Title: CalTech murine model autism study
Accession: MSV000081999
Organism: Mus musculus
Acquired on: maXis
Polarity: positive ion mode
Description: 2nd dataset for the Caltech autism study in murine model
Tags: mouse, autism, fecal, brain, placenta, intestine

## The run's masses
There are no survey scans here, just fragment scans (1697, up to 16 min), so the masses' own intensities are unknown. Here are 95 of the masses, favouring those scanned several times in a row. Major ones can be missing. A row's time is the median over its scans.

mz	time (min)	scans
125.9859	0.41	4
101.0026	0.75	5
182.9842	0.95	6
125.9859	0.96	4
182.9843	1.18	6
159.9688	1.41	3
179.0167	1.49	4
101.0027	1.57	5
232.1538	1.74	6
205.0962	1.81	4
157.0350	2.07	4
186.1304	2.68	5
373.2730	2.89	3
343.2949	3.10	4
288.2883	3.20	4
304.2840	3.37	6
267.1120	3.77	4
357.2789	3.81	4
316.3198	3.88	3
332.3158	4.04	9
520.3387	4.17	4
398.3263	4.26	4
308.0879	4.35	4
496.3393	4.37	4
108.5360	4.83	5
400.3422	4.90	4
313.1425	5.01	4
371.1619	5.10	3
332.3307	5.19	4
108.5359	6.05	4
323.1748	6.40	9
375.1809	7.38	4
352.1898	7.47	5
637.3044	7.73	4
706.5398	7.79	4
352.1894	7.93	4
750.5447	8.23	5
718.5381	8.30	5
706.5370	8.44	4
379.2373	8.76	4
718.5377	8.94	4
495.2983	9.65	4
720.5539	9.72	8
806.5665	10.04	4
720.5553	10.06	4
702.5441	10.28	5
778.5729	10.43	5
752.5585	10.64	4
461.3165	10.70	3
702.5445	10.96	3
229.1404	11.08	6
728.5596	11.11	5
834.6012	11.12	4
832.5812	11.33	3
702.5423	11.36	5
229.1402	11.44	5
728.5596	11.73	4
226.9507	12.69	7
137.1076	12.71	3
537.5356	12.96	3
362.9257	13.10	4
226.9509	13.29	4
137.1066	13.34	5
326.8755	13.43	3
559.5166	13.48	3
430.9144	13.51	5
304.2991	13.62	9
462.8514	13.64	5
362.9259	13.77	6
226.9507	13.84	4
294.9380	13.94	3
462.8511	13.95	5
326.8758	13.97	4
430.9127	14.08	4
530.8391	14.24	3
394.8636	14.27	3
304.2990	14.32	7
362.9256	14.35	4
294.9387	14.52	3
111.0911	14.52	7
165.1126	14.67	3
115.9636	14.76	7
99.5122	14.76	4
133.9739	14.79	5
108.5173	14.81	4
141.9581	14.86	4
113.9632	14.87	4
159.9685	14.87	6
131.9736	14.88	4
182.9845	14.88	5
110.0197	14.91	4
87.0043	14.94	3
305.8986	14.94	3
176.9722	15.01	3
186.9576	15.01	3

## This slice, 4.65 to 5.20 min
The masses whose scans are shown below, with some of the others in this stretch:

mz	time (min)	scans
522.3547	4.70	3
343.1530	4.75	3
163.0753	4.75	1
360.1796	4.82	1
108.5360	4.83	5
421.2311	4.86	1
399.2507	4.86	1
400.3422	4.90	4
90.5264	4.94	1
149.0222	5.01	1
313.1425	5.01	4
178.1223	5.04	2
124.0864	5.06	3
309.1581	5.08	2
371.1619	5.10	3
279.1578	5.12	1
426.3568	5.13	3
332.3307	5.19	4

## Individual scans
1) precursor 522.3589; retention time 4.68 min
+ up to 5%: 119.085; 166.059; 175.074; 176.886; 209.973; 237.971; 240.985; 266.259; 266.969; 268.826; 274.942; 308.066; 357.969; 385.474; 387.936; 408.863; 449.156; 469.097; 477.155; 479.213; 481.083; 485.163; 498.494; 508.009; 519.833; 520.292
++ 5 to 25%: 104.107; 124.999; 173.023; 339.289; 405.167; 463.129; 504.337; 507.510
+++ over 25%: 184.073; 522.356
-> Ion formula probably C26H53NO7P+.
Assigned peaks: 104.107 C5H14NO+; 124.999 C2H6O4P+; 175.074 C11H11O2+; 184.073 C5H15NO4P+; 339.289 C21H39O3+ (loss of C5H14NO4P); 522.356 C26H53NO7P+ precursor

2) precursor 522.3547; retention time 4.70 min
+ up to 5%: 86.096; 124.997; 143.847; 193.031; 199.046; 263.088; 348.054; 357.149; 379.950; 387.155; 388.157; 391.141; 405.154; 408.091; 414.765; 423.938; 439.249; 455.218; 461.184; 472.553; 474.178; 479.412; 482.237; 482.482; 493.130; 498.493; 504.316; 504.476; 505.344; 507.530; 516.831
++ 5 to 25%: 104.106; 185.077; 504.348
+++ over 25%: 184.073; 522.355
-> lysophosphatidylcholine; LPC 18:1; C26H52NO7P; [M+H]+.
Assigned peaks: 104.106 C5H14NO+; 184.073 C5H15NO4P+; 522.355 C26H53NO7P+ precursor

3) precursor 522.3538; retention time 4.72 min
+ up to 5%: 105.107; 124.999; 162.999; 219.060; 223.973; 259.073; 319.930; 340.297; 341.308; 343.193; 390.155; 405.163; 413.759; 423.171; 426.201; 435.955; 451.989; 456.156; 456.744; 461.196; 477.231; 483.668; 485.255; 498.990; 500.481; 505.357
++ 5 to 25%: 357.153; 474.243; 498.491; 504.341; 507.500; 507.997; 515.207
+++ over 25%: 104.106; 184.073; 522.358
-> lysophosphatidylcholine; LPC 18:1; C26H52NO7P; [M+H]+.
Assigned peaks: 104.106 C5H14NO+; 124.999 C2H6O4P+; 162.999 CH8O7P+; 184.073 C5H15NO4P+; 340.297 C24H38N+; 504.341 C26H51NO6P+ (loss of H2O); 522.358 C26H53NO7P+ precursor

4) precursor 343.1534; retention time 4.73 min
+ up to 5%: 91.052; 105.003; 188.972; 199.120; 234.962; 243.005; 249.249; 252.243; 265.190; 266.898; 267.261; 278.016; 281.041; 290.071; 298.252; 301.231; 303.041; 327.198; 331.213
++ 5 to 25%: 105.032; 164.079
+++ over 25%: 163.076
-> Ion formula probably C20H23O5+. A better scan would help confirm this.
Chance of each structure for C20H22O5 [M+H]+: Di(propylene glycol) dibenzoate, CC(COCC(C)OC(=O)c1ccccc1)OC(=O)c1ccccc1, p=0.13; none of these, p=0.87
Assigned peaks: 163.076 C10H11O2+ (loss of C10H12O3)

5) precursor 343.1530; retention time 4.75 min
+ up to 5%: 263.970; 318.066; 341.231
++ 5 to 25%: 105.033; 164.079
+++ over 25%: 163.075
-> Ion formula probably C20H23O5+. A better scan would help confirm this.
Chance of each structure for C20H22O5 [M+H]+: Di(propylene glycol) dibenzoate, CC(COCC(C)OC(=O)c1ccccc1)OC(=O)c1ccccc1, p=0.13; none of these, p=0.87
Assigned peaks: 105.033 C7H5O+; 163.075 C10H11O2+ (loss of C10H12O3)

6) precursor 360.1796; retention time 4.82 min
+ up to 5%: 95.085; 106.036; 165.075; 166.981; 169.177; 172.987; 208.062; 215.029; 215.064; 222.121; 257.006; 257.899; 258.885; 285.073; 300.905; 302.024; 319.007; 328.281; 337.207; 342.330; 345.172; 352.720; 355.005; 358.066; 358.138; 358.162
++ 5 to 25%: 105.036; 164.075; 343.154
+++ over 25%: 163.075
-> Composition C20H26NO5+; not identified further. This ion alone may not settle the call.
Assigned peaks: 163.075 C10H11O2+ (loss of C10H15NO3); 343.154 C20H23O5+ (loss of NH3)

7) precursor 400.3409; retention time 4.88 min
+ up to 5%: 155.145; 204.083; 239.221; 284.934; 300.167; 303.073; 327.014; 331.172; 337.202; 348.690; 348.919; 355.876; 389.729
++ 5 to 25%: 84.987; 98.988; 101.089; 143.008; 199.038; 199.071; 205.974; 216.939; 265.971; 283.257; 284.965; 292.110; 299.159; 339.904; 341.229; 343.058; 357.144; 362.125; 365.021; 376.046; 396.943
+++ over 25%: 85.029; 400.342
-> Ion formula probably C23H46NO4+.

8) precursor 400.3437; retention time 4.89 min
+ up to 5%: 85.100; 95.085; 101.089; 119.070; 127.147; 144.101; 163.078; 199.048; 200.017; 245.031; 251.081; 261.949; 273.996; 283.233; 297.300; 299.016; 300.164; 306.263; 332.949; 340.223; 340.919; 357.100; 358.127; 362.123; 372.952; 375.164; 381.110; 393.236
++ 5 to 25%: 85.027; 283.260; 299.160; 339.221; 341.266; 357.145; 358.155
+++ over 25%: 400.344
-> Lipid: CAR 16:0 (C23H45NO4, [M+H]+).
Assigned peaks: 85.027 C4H5O2+; 85.100 C6H13+; 95.085 C7H11+; 119.070 C5H11O3+; 127.147 C9H19+; 144.101 C7H14NO2+; 283.260 C18H35O2+ (loss of C5H11NO2); 306.263 C16H36NO4+ (loss of C7H10); 341.266 C20H37O4+ (loss of C3H9N); 400.344 C23H46NO4+ precursor

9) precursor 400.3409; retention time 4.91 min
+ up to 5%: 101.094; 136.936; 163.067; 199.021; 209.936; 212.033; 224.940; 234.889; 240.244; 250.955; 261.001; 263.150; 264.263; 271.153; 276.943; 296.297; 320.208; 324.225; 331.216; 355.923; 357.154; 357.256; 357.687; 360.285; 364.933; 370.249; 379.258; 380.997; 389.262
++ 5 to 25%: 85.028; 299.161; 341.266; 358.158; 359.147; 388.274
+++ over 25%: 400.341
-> Lipid: CAR 16:0 (C23H45NO4, [M+H]+). The spectrum gives chain length, not branching or attachment site.
Assigned peaks: 85.028 C4H5O2+; 341.266 C20H37O4+ (loss of C3H9N); 400.341 C23H46NO4+ precursor

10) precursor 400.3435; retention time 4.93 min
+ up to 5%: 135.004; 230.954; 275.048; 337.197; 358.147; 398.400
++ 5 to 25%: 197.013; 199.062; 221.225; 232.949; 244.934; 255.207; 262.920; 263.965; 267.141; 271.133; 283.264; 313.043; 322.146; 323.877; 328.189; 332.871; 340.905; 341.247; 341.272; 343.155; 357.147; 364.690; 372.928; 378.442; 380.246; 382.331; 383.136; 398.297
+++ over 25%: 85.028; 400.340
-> Ion formula probably C23H46NO4+. Class: Fatty Acyls.
Assigned peaks: 85.028 C4H5O2+; 221.225 C16H29+ (loss of C7H17NO4); 283.264 C18H35O2+ (loss of C5H11NO2); 382.331 C23H44NO3+ (loss of H2O); 400.340 C23H46NO4+ precursor

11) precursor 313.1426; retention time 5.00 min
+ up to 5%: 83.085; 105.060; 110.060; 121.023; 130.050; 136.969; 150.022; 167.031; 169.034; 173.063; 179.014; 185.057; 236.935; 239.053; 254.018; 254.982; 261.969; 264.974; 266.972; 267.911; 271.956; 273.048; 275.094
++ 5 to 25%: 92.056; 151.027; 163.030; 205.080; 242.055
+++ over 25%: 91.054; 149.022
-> Tentatively Benzyl butyl phthalate, CCCCOC(=O)c1ccccc1C(=O)OCc1ccccc1 or a related isomer (C19H20O4, [M+H]+). Class: Benzene and substituted derivatives. A better scan would help confirm this.
Assigned peaks: 91.054 C7H7+

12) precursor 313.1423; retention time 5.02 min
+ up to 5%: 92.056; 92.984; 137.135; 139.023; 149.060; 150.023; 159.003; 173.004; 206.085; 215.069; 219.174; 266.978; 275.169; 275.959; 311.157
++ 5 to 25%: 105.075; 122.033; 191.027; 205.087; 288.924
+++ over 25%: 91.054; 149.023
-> Tentatively Benzyl butyl phthalate, CCCCOC(=O)c1ccccc1C(=O)OCc1ccccc1 or a related isomer (C19H20O4, [M+H]+). Class: Benzene and substituted derivatives. A better scan would help confirm this.
Assigned peaks: 91.054 C7H7+; 149.023 C8H5O3+ (loss of C11H16O)

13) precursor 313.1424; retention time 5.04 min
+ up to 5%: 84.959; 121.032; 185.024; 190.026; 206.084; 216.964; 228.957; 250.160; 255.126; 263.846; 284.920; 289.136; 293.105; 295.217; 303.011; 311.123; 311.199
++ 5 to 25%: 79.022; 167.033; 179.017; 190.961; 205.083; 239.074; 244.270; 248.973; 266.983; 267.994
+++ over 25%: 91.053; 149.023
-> Tentatively Benzyl butyl phthalate, CCCCOC(=O)c1ccccc1C(=O)OCc1ccccc1 or a related isomer (C19H20O4, [M+H]+). Class: Benzene and substituted derivatives. A better scan would help confirm this.
Assigned peaks: 91.053 C7H7+; 149.023 C8H5O3+ (loss of C11H16O); 167.033 C8H7O4+ (loss of C11H14)

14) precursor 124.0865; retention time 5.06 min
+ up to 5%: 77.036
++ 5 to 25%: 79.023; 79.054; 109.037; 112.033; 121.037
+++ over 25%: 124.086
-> Ion formula probably C6H10N3+. A better scan would help confirm this.

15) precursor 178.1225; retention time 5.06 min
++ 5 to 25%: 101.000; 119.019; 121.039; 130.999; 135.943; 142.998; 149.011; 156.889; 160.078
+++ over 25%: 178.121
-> Ion formula probably C11H16NO+. A better scan would help confirm this.

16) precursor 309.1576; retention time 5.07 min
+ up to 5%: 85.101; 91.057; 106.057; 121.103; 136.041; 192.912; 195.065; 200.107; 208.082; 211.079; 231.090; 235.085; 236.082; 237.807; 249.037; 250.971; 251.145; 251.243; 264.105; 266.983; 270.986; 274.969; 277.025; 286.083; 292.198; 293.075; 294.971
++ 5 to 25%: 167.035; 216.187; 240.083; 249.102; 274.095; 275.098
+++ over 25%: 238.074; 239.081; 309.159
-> C19H21N2O2+; most likely C19H20N2O2 as [M+H]+. No structure assigned. Class: Anthracenes. A better scan would help confirm this.
Chance of each structure for C19H20N2O2 [M+H]+: 1-amino-4-(pentylamino)anthracene-9,10-dione, CCCCCNc1ccc(N)c2c1C(=O)c1ccccc1C2=O, p=0.06; CC(C)CCNc1ccc(N)c2c1C(=O)c1ccccc1C2=O (in silico), p=0.04; none of these, p=0.90
Assigned peaks: 85.101 C6H13+; 200.107 C13H14NO+ (loss of C6H7NO); 231.090 C16H11N2+; 235.085 C15H11N2O+ (loss of C4H10O); 239.081 C14H11N2O2+ (loss of C5H10); 249.102 C16H13N2O+ (loss of C3H8O); 309.159 C19H21N2O2+ precursor

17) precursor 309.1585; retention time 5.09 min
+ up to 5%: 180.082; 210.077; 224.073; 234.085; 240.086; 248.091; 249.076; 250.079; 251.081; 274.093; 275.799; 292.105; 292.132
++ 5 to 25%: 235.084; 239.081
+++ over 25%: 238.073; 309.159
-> C19H21N2O2+; most likely C19H20N2O2 as [M+H]+. No structure assigned. Class: Anthracenes.
Chance of each structure for C19H20N2O2 [M+H]+: 1-amino-4-(pentylamino)anthracene-9,10-dione, CCCCCNc1ccc(N)c2c1C(=O)c1ccccc1C2=O, p=0.07; CC(C)CCNc1ccc(N)c2c1C(=O)c1ccccc1C2=O (in silico), p=0.05; none of these, p=0.88
Assigned peaks: 235.084 C15H11N2O+ (loss of C4H10O); 239.081 C14H11N2O2+ (loss of C5H10); 309.159 C19H21N2O2+ precursor

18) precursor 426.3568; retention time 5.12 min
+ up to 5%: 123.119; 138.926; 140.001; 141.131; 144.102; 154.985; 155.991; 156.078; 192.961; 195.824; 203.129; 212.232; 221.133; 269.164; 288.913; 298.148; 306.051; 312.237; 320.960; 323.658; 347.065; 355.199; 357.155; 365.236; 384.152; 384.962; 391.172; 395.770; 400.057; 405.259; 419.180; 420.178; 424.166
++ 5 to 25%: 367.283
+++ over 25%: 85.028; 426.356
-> Lipid: CAR 18:1 (C25H47NO4, [M+H]+).
Assigned peaks: 85.028 C4H5O2+; 144.102 C7H14NO2+; 203.129 C10H19O4+; 367.283 C22H39O4+ (loss of C3H9N); 426.356 C25H48NO4+ precursor

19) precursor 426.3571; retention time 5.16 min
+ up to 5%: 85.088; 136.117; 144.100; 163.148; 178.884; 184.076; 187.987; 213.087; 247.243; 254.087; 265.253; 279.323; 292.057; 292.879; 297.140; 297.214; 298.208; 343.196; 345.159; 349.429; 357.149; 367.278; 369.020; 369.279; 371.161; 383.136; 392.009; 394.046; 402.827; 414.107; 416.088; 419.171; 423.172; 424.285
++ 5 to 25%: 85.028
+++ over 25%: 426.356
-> Composition C25H48NO4+; not identified further. Class: Fatty Acyls.
Assigned peaks: 85.028 C4H5O2+; 163.148 C12H19+; 247.243 C18H31+ (loss of C7H17NO4); 265.253 C18H33O+ (loss of C7H15NO3); 426.356 C25H48NO4+ precursor

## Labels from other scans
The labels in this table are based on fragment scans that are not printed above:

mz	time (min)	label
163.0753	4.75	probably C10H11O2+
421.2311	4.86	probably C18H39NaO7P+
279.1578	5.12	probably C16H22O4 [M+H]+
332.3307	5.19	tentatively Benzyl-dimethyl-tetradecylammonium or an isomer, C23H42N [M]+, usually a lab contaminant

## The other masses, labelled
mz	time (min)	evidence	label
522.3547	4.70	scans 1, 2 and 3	LPC 18:1, C26H52NO7P [M+H]+
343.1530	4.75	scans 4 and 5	tentatively C20H23O5+
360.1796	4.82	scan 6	probably C20H26NO5+
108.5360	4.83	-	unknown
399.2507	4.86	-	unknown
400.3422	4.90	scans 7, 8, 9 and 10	CAR 16:0, C23H45NO4 [M+H]+
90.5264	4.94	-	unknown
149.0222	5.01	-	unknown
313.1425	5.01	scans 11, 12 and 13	tentatively Benzyl butyl phthalate or an isomer, C19H20O4 [M+H]+, usually a lab contaminant
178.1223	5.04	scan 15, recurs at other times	tentatively C11H16NO+ (perhaps background, or a peak's tail)
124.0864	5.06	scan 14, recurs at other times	tentatively C6H10N3+ (perhaps background, or a peak's tail)
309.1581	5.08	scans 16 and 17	probably C19H20N2O2 [M+H]+
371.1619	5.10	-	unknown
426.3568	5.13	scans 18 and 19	CAR 18:1, C25H47NO4 [M+H]+